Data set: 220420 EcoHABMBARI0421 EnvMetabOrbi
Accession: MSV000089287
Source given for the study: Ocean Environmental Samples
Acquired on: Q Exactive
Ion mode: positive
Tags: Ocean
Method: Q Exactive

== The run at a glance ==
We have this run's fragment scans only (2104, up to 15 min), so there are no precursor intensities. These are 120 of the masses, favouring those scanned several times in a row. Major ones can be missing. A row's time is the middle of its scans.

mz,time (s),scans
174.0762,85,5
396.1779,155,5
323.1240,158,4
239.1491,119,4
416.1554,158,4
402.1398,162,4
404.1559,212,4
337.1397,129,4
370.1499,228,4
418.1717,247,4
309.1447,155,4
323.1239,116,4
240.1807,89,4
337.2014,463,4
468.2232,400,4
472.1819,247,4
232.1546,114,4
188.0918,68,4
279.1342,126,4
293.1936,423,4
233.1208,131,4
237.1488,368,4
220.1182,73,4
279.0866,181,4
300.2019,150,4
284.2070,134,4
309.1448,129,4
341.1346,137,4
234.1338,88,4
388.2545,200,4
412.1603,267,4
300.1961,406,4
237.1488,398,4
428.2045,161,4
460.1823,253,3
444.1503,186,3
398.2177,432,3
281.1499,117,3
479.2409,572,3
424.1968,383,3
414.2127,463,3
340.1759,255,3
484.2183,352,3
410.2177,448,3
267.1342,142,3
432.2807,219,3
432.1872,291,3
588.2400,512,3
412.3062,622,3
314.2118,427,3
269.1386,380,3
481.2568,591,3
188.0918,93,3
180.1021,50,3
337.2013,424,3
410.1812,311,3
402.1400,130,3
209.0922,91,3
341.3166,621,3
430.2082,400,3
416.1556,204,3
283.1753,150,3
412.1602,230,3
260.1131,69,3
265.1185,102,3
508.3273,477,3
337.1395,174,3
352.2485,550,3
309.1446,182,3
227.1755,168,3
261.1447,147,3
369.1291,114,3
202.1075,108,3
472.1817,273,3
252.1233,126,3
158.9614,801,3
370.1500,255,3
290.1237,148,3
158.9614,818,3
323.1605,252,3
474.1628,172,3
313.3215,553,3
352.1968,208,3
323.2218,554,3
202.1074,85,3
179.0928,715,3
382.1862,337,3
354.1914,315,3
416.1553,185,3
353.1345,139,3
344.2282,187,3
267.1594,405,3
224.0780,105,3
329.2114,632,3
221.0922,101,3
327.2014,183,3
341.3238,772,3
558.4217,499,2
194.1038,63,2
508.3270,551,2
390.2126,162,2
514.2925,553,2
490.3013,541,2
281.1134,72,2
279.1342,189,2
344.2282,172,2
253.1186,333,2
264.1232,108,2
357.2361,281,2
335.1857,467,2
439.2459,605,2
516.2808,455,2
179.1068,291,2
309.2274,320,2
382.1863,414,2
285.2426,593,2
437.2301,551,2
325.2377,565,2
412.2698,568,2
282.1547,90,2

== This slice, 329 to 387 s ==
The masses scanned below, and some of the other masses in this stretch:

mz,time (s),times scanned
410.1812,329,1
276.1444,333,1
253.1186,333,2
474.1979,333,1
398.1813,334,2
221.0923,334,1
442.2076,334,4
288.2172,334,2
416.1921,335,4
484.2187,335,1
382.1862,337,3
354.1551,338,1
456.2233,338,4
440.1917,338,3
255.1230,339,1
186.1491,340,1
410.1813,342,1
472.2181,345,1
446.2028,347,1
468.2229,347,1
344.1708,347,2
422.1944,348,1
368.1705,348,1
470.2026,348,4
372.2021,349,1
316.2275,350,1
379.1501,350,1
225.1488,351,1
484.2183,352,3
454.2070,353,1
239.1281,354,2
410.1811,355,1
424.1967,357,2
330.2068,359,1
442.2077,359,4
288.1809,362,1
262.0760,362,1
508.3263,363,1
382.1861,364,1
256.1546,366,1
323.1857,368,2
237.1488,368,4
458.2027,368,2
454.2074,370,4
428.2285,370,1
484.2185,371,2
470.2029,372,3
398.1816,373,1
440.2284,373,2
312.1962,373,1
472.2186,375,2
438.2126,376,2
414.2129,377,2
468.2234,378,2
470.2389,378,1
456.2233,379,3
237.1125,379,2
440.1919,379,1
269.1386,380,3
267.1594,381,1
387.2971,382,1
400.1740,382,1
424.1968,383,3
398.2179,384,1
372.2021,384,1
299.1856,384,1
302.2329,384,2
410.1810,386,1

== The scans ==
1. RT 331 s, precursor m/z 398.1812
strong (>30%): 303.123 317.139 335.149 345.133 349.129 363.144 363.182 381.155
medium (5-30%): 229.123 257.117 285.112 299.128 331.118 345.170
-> Likely formula C19H24O8 ([M+NH4]+, ion C19H28NO8+). Estimated probability 0.99.
Peaks:
  229.123 = C15H17O2+ (loss of C4H11NO6)
  257.117 = C16H17O3+
  285.112 = C17H17O4+
  299.128 = C18H19O4+
  303.123 = C17H19O5+
  317.139 = C18H21O5+
  331.118 = C18H19O6+
  335.149 = C18H23O6+ (loss of CH5NO2)
  345.133 = C19H21O6+ (loss of 2 H2O + NH3)
  349.129 = C18H21O7+
  363.144 = C19H23O7+ (loss of H2O + NH3)
  381.155 = C19H25O8+ (loss of NH3)

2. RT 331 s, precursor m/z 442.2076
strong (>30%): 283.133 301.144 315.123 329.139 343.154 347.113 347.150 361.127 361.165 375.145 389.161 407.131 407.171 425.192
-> Likely formula C21H28O9 ([M+NH4]+, ion C21H32NO9+). Estimated probability 0.98.
Peaks:
  283.133 = C18H19O3+
  301.144 = C18H21O4+
  315.123 = C18H19O5+
  329.139 = C19H21O5+
  343.154 = C20H23O5+
  347.113 = C18H19O7+
  347.150 = C19H23O6+
  361.165 = C20H25O6+
  375.145 = C20H23O7+
  389.161 = C21H25O7+ (loss of 2 H2O + NH3)
  407.171 = C21H27O8+ (loss of H2O + NH3)

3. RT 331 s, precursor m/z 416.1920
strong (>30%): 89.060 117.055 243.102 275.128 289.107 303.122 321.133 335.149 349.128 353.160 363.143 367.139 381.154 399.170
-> Likely formula C19H26O9 ([M+NH4]+, ion C19H30NO9+). Estimated probability 0.98.
Peaks:
  89.060 = C4H9O2+
  117.055 = C5H9O3+
  275.128 = C16H19O4+
  289.107 = C16H17O5+
  303.122 = C17H19O5+
  321.133 = C17H21O6+
  335.149 = C18H23O6+
  349.128 = C18H21O7+
  353.160 = C18H25O7+ (loss of CH5NO2)
  363.143 = C19H23O7+ (loss of 2 H2O + NH3)
  367.139 = C18H23O8+
  381.154 = C19H25O8+ (loss of H2O + NH3)

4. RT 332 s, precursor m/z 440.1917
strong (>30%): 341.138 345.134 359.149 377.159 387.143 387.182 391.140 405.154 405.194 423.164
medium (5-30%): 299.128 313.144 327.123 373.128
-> Likely formula C21H26O9 ([M+NH4]+, ion C21H30NO9+). Estimated probability 0.96.
Peaks:
  299.128 = C18H19O4+
  313.144 = C19H21O4+
  327.123 = C19H19O5+
  341.138 = C20H21O5+
  345.134 = C19H21O6+
  359.149 = C20H23O6+
  373.128 = C20H21O7+
  377.159 = C20H25O7+ (loss of CH5NO2)
  387.143 = C21H23O7+ (loss of 2 H2O + NH3)
  391.140 = C20H23O8+
  405.154 = C21H25O8+ (loss of H2O + NH3)
  423.164 = C21H27O9+ (loss of NH3)

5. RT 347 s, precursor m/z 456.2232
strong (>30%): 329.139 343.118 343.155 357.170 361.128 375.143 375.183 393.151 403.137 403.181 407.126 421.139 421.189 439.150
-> Ion formula C22H34NO9+; adduct and structure open.

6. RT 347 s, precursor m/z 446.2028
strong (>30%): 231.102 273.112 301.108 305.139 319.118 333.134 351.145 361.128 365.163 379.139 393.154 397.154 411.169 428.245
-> Likely formula C20H28O10 ([M+NH4]+, ion C20H32NO10+). Estimated probability 0.89.
Peaks:
  231.102 = C14H15O3+
  301.108 = C17H17O5+
  305.139 = C17H21O5+
  319.118 = C17H19O6+
  333.134 = C18H21O6+
  351.145 = C18H23O7+
  361.128 = C19H21O7+
  379.139 = C19H23O8+
  393.154 = C20H25O8+ (loss of 2 H2O + NH3)

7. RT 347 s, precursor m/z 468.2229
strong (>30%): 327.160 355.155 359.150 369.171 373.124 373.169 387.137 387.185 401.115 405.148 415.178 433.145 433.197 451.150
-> Ion formula C23H34NO9+; adduct and structure open. Some main peaks are unassigned, so the spectrum may be mixed.

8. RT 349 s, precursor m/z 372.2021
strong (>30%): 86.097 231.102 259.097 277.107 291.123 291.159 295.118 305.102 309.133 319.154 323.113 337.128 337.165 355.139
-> Ion formula C18H30NO7+; adduct and structure open. Estimated probability 0.97.
Peaks:
  259.097 = C15H15O4+
  277.107 = C15H17O5+
  291.123 = C16H19O5+
  291.159 = C17H23O4+
  295.118 = C15H19O6+
  309.133 = C16H21O6+
  319.154 = C18H23O5+ (loss of 2 H2O + NH3)
  337.165 = C18H25O6+ (loss of H2O + NH3)

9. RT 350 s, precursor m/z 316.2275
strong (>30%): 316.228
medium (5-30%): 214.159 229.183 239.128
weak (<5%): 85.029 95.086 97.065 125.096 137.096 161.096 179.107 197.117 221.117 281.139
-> Best ion formula, uncertain: C20H30NO2+. Estimated probability 0.54.
Peaks:
  85.029 = C4H5O2+
  95.086 = C7H11+
  97.065 = C6H9O+
  125.096 = C8H13O+ (loss of C12H17NO)
  137.096 = C9H13O+ (loss of C11H17NO)
  161.096 = C11H13O+ (loss of C9H17NO)
  179.107 = C11H15O2+ (loss of C9H15N)
  214.159 = C15H20N+ (loss of C5H10O2)
  229.183 = C16H23N+•
  316.228 = precursor

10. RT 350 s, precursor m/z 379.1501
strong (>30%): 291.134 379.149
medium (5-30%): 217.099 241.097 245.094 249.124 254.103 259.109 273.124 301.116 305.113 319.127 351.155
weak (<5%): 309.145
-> Best ion formula, uncertain: C18H23N2O7+. Estimated probability 0.89.
Peaks:
  241.097 = C14H13N2O2+ (loss of C4H10O5)
  249.124 = C13H17N2O3+ (loss of C5H6O4)
  254.103 = C12H16NO5+ (loss of C6H7NO2)
  259.109 = C14H15N2O3+ (loss of C4H8O4)
  273.124 = C15H17N2O3+ (loss of C3H6O4)
  291.134 = C15H19N2O4+ (loss of C3H4O3)
  301.116 = C13H19NO7+•
  305.113 = C15H17N2O5+ (loss of C3H6O2)
  309.145 = C15H21N2O5+ (loss of C3H2O2)
  351.155 = C17H23N2O6+ (loss of CO)
  379.149 = precursor

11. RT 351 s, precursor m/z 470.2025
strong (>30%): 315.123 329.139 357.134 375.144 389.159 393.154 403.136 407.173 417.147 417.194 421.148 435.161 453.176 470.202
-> Ion formula C22H32NO10+; adduct and structure open. Estimated probability 1.00.
Peaks:
  329.139 = C19H21O5+
  357.134 = C20H21O6+
  375.144 = C20H23O7+
  393.154 = C20H25O8+ (loss of C2H7NO2)
  453.176 = C22H29O10+ (loss of NH3)
  470.202 = precursor

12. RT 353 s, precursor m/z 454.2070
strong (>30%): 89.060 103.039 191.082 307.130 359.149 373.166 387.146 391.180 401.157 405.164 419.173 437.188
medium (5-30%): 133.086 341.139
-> Ion formula C22H32NO9+; adduct and structure open. This scan alone may not settle the call.

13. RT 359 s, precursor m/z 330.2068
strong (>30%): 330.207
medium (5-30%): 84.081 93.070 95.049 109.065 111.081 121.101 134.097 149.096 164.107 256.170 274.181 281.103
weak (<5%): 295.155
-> Best ion formula, uncertain: C20H28NO3+. Estimated probability 0.77.
Peaks:
  84.081 = C5H10N+
  93.070 = C7H9+
  95.049 = C6H7O+
  109.065 = C7H9O+
  111.081 = C7H11O+
  121.101 = C9H13+
  134.097 = C9H12N+ (loss of C11H16O3)
  149.096 = C10H13O+ (loss of C10H15NO2)
  164.107 = C10H14NO+ (loss of C10H14O2)
  256.170 = C17H22NO+ (loss of C3H6O2)
  274.181 = C17H24NO2+ (loss of C3H4O)
  330.207 = precursor

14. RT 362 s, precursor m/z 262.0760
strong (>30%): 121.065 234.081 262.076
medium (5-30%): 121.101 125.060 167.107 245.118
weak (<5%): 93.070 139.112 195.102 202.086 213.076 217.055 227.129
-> Mass differences fit CO to 234.081. Fragments with one fitting formula: 125.060 C7H9O2+, 121.101 C9H13+, 121.065 C8H9O+.

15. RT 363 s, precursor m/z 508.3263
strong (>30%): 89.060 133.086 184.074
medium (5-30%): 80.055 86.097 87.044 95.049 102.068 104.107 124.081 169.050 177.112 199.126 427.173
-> Fragments with one fitting formula: 169.050 C8H9O4+, 133.086 C6H13O3+, 104.107 C5H14NO+, 95.049 C6H7O+, 89.060 C4H9O2+, 87.044 C4H7O2+, 86.097 C5H12N+. Commonly read as 133.086 (polyethylene glycol unit), 89.060 (polyethylene glycol unit), though other structures fit. Formula candidates: C28H46NO7+ 0.14.

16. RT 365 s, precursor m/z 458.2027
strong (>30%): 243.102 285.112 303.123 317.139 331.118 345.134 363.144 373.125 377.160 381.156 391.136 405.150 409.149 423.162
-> Ion formula C21H32NO10+; adduct and structure open. Estimated probability 1.00.
Peaks:
  243.102 = C15H15O3+
  317.139 = C18H21O5+
  331.118 = C18H19O6+
  345.134 = C19H21O6+
  363.144 = C19H23O7+
  377.160 = C20H25O7+
  381.156 = C19H25O8+ (loss of C2H7NO2)
  409.149 = C20H25O9+

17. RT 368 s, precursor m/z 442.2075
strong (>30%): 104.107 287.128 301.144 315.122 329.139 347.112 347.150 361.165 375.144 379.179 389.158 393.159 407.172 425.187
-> Fragments with one fitting formula: 104.107 C5H14NO+. Commonly read as 104.107 (choline), though other structures fit.

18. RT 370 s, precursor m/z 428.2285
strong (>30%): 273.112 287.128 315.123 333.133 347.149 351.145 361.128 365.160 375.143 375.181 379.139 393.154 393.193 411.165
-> Likely formula C21H30O8 ([M+NH4]+, ion C21H34NO8+). Estimated probability 0.95.
Peaks:
  315.123 = C18H19O5+
  333.133 = C18H21O6+
  347.149 = C19H23O6+
  351.145 = C18H23O7+
  365.160 = C19H25O7+
  375.181 = C21H27O6+ (loss of 2 H2O + NH3)

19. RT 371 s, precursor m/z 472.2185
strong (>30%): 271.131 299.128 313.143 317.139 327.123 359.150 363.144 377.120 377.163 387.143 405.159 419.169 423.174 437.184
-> Likely formula C22H30O10 ([M+NH4]+, ion C22H34NO10+). Estimated probability 0.94.
Peaks:
  313.143 = C19H21O4+
  327.123 = C19H19O5+
  359.150 = C20H23O6+
  363.144 = C19H23O7+
  387.143 = C21H23O7+
  419.169 = C22H27O8+ (loss of 2 H2O + NH3)

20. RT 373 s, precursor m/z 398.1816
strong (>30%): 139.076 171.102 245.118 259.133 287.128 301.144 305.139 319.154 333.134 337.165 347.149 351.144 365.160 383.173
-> Best ion formula, uncertain: C19H28NO8+. Estimated probability 0.88.
Peaks:
  139.076 = C8H11O2+
  171.102 = C9H15O3+
  245.118 = C15H17O3+ (loss of C4H11NO5)
  259.133 = C16H19O3+ (loss of C3H9NO5)
  287.128 = C17H19O4+
  301.144 = C18H21O4+
  305.139 = C17H21O5+ (loss of C2H7NO3)
  319.154 = C18H23O5+ (loss of CH5NO3)
  333.134 = C18H21O6+
  337.165 = C18H25O6+ (loss of CH3NO2)
  351.144 = C18H23O7+ (loss of CH5NO)

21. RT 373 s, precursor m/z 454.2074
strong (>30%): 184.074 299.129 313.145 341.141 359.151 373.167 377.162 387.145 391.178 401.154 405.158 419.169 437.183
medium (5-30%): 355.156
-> Unknown.

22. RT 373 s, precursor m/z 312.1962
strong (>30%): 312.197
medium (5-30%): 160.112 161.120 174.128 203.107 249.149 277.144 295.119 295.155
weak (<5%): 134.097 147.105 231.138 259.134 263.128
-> Fragments with one fitting formula: 174.128 C12H16N+, 160.112 C11H14N+, 134.097 C9H12N+.

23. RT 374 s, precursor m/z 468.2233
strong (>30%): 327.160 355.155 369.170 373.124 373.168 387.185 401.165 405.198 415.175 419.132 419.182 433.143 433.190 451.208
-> Likely formula C23H30O9 ([M+NH4]+, ion C23H34NO9+).

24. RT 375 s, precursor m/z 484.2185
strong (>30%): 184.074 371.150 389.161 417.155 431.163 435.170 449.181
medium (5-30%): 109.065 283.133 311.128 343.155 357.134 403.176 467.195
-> Mass differences fit H2O + NH3 to 449.181. Fragments with one fitting formula: 109.065 C7H9O+.

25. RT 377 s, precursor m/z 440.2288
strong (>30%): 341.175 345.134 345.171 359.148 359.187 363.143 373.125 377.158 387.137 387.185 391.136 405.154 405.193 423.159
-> Ion formula C22H34NO8+; adduct and structure open.

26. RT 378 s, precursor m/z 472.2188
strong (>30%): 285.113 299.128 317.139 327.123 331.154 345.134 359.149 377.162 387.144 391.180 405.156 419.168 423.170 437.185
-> Ion formula C22H34NO10+; adduct and structure open. Another ion of the same compound would help confirm this.

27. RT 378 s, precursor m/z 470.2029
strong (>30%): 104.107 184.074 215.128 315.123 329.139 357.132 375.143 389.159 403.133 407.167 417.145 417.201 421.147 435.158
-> Fragments with one fitting formula: 104.107 C5H14NO+. Commonly read as 104.107 (choline), though other structures fit.

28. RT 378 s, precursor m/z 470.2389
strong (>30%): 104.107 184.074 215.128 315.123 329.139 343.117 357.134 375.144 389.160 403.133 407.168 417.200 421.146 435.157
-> Fragments with one fitting formula: 104.107 C5H14NO+. Commonly read as 104.107 (choline), though other structures fit. Formula candidates: C23H36NO9+ 0.30.

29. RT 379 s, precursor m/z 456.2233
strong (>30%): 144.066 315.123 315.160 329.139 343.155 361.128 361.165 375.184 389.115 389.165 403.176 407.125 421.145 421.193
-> Ion formula C22H34NO9+; adduct and structure open.

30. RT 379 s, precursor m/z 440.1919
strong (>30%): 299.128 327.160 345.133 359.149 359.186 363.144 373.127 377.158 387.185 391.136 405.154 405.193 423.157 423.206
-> Best ion formula, uncertain: C21H30NO9+. Another ion of the same compound would help confirm this.

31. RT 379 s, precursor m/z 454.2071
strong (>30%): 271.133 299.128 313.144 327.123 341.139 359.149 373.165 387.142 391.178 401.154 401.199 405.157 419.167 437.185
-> Likely formula C22H28O9 ([M+NH4]+, ion C22H32NO9+). This scan alone may not settle the call. Estimated probability 0.92.
Peaks:
  271.133 = C17H19O3+ (loss of C5H13NO6)
  313.144 = C19H21O4+
  327.123 = C19H19O5+
  341.139 = C20H21O5+
  359.149 = C20H23O6+
  373.165 = C21H25O6+

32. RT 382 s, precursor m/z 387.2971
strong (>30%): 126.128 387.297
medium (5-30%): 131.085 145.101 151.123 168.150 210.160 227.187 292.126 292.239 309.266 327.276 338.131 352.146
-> Mass differences fit C2H4O2 to 327.276. Fragments with one fitting formula: 168.150 C9H18N3+, 151.123 C9H15N2+, 145.101 C11H13+, 131.085 C10H11+, 126.128 C8H16N+. Formula candidates: C19H39N4O4+ 0.37.

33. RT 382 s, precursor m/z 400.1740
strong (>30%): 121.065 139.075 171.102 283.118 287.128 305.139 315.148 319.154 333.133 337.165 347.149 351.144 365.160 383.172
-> Best ion formula, uncertain: C20H27NNaO6+. Another ion of the same compound would help confirm this. Estimated probability 0.63.
Peaks:
  121.065 = C8H9O+
  139.075 = C8H11O2+
  171.102 = C9H15O3+
  283.118 = C14H19O6+ (loss of C6H8NNa)
  287.128 = C17H19O4+ (loss of C3H8NNaO2)
  305.139 = C17H21O5+ (loss of C3H6NNaO)
  319.154 = C18H23O5+ (loss of C2H4NNaO)
  333.133 = C18H21O6+ (loss of C2H6NNa)
  337.165 = C18H25O6+ (loss of C2H2NNa)
  347.149 = C19H23O6+ (loss of CH4NNa)
  383.172 = C20H26NNaO5+•

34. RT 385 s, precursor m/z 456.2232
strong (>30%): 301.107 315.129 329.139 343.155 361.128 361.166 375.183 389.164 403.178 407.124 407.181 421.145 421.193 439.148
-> Likely formula C22H30O9 ([M+NH4]+, ion C22H34NO9+).

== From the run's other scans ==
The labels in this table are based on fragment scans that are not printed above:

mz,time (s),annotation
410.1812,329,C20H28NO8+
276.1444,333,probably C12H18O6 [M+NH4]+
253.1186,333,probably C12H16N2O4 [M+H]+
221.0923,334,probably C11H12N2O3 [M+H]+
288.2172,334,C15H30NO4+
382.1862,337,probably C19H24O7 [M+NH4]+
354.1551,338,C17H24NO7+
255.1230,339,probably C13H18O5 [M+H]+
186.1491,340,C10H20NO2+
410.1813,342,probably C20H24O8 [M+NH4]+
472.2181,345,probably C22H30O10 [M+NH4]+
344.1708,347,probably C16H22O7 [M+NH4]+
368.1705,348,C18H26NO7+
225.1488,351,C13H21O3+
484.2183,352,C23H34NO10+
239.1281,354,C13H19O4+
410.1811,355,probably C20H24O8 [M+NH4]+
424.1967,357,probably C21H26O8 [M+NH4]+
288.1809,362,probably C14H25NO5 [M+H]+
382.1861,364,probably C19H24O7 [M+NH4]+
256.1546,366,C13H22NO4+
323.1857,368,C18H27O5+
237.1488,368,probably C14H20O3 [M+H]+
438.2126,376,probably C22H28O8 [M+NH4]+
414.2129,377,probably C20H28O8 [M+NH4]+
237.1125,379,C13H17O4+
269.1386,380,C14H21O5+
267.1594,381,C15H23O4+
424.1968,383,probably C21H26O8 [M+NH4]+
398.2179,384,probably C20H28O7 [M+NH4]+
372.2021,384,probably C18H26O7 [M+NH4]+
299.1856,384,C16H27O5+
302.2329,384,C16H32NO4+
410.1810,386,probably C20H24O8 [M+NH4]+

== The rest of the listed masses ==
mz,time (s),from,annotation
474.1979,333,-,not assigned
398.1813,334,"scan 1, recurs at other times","probably C19H24O8 [M+NH4]+ (perhaps background, or a peak's tail)"
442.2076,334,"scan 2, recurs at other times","probably C21H28O9 [M+NH4]+ (perhaps background, or a peak's tail)"
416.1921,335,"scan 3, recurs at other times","probably C19H26O9 [M+NH4]+ (perhaps background, or a peak's tail)"
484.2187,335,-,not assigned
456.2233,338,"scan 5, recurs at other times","probably C22H34NO9+ (perhaps background, or a peak's tail)"
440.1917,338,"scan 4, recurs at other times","probably C21H26O9 [M+NH4]+ (perhaps background, or a peak's tail)"
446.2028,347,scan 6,probably C20H28O10 [M+NH4]+
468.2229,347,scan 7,probably C23H34NO9+ (the spectrum may be mixed)
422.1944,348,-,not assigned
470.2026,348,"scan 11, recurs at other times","C22H32NO10+ (perhaps background, or a peak's tail)"
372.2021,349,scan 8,C18H30NO7+
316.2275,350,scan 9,tentatively C20H30NO2+
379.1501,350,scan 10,tentatively C18H23N2O7+
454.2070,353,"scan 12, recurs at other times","probably C22H32NO9+ (perhaps background, or a peak's tail)"
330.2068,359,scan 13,tentatively C20H28NO3+
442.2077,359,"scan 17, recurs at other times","not assigned (perhaps background, or a peak's tail)"
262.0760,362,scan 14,not assigned
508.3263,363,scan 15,not assigned
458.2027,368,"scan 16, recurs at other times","C21H32NO10+ (perhaps background, or a peak's tail)"
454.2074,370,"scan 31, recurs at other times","probably C22H28O9 [M+NH4]+ (perhaps background, or a peak's tail)"
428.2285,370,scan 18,probably C21H30O8 [M+NH4]+
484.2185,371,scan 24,not assigned
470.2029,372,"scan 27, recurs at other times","not assigned (perhaps background, or a peak's tail)"
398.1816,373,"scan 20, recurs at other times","tentatively C19H28NO8+ (perhaps background, or a peak's tail)"
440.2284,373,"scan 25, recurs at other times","probably C22H34NO8+ (perhaps background, or a peak's tail)"
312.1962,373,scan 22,not assigned
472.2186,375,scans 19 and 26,probably C22H30O10 [M+NH4]+
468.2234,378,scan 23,probably C23H30O9 [M+NH4]+
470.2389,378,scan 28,not assigned
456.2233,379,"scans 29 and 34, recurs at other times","probably C22H30O9 [M+NH4]+ (perhaps background, or a peak's tail)"
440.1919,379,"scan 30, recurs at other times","tentatively C21H30NO9+ (perhaps background, or a peak's tail)"
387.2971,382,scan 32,not assigned
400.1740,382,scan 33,tentatively C20H27NNaO6+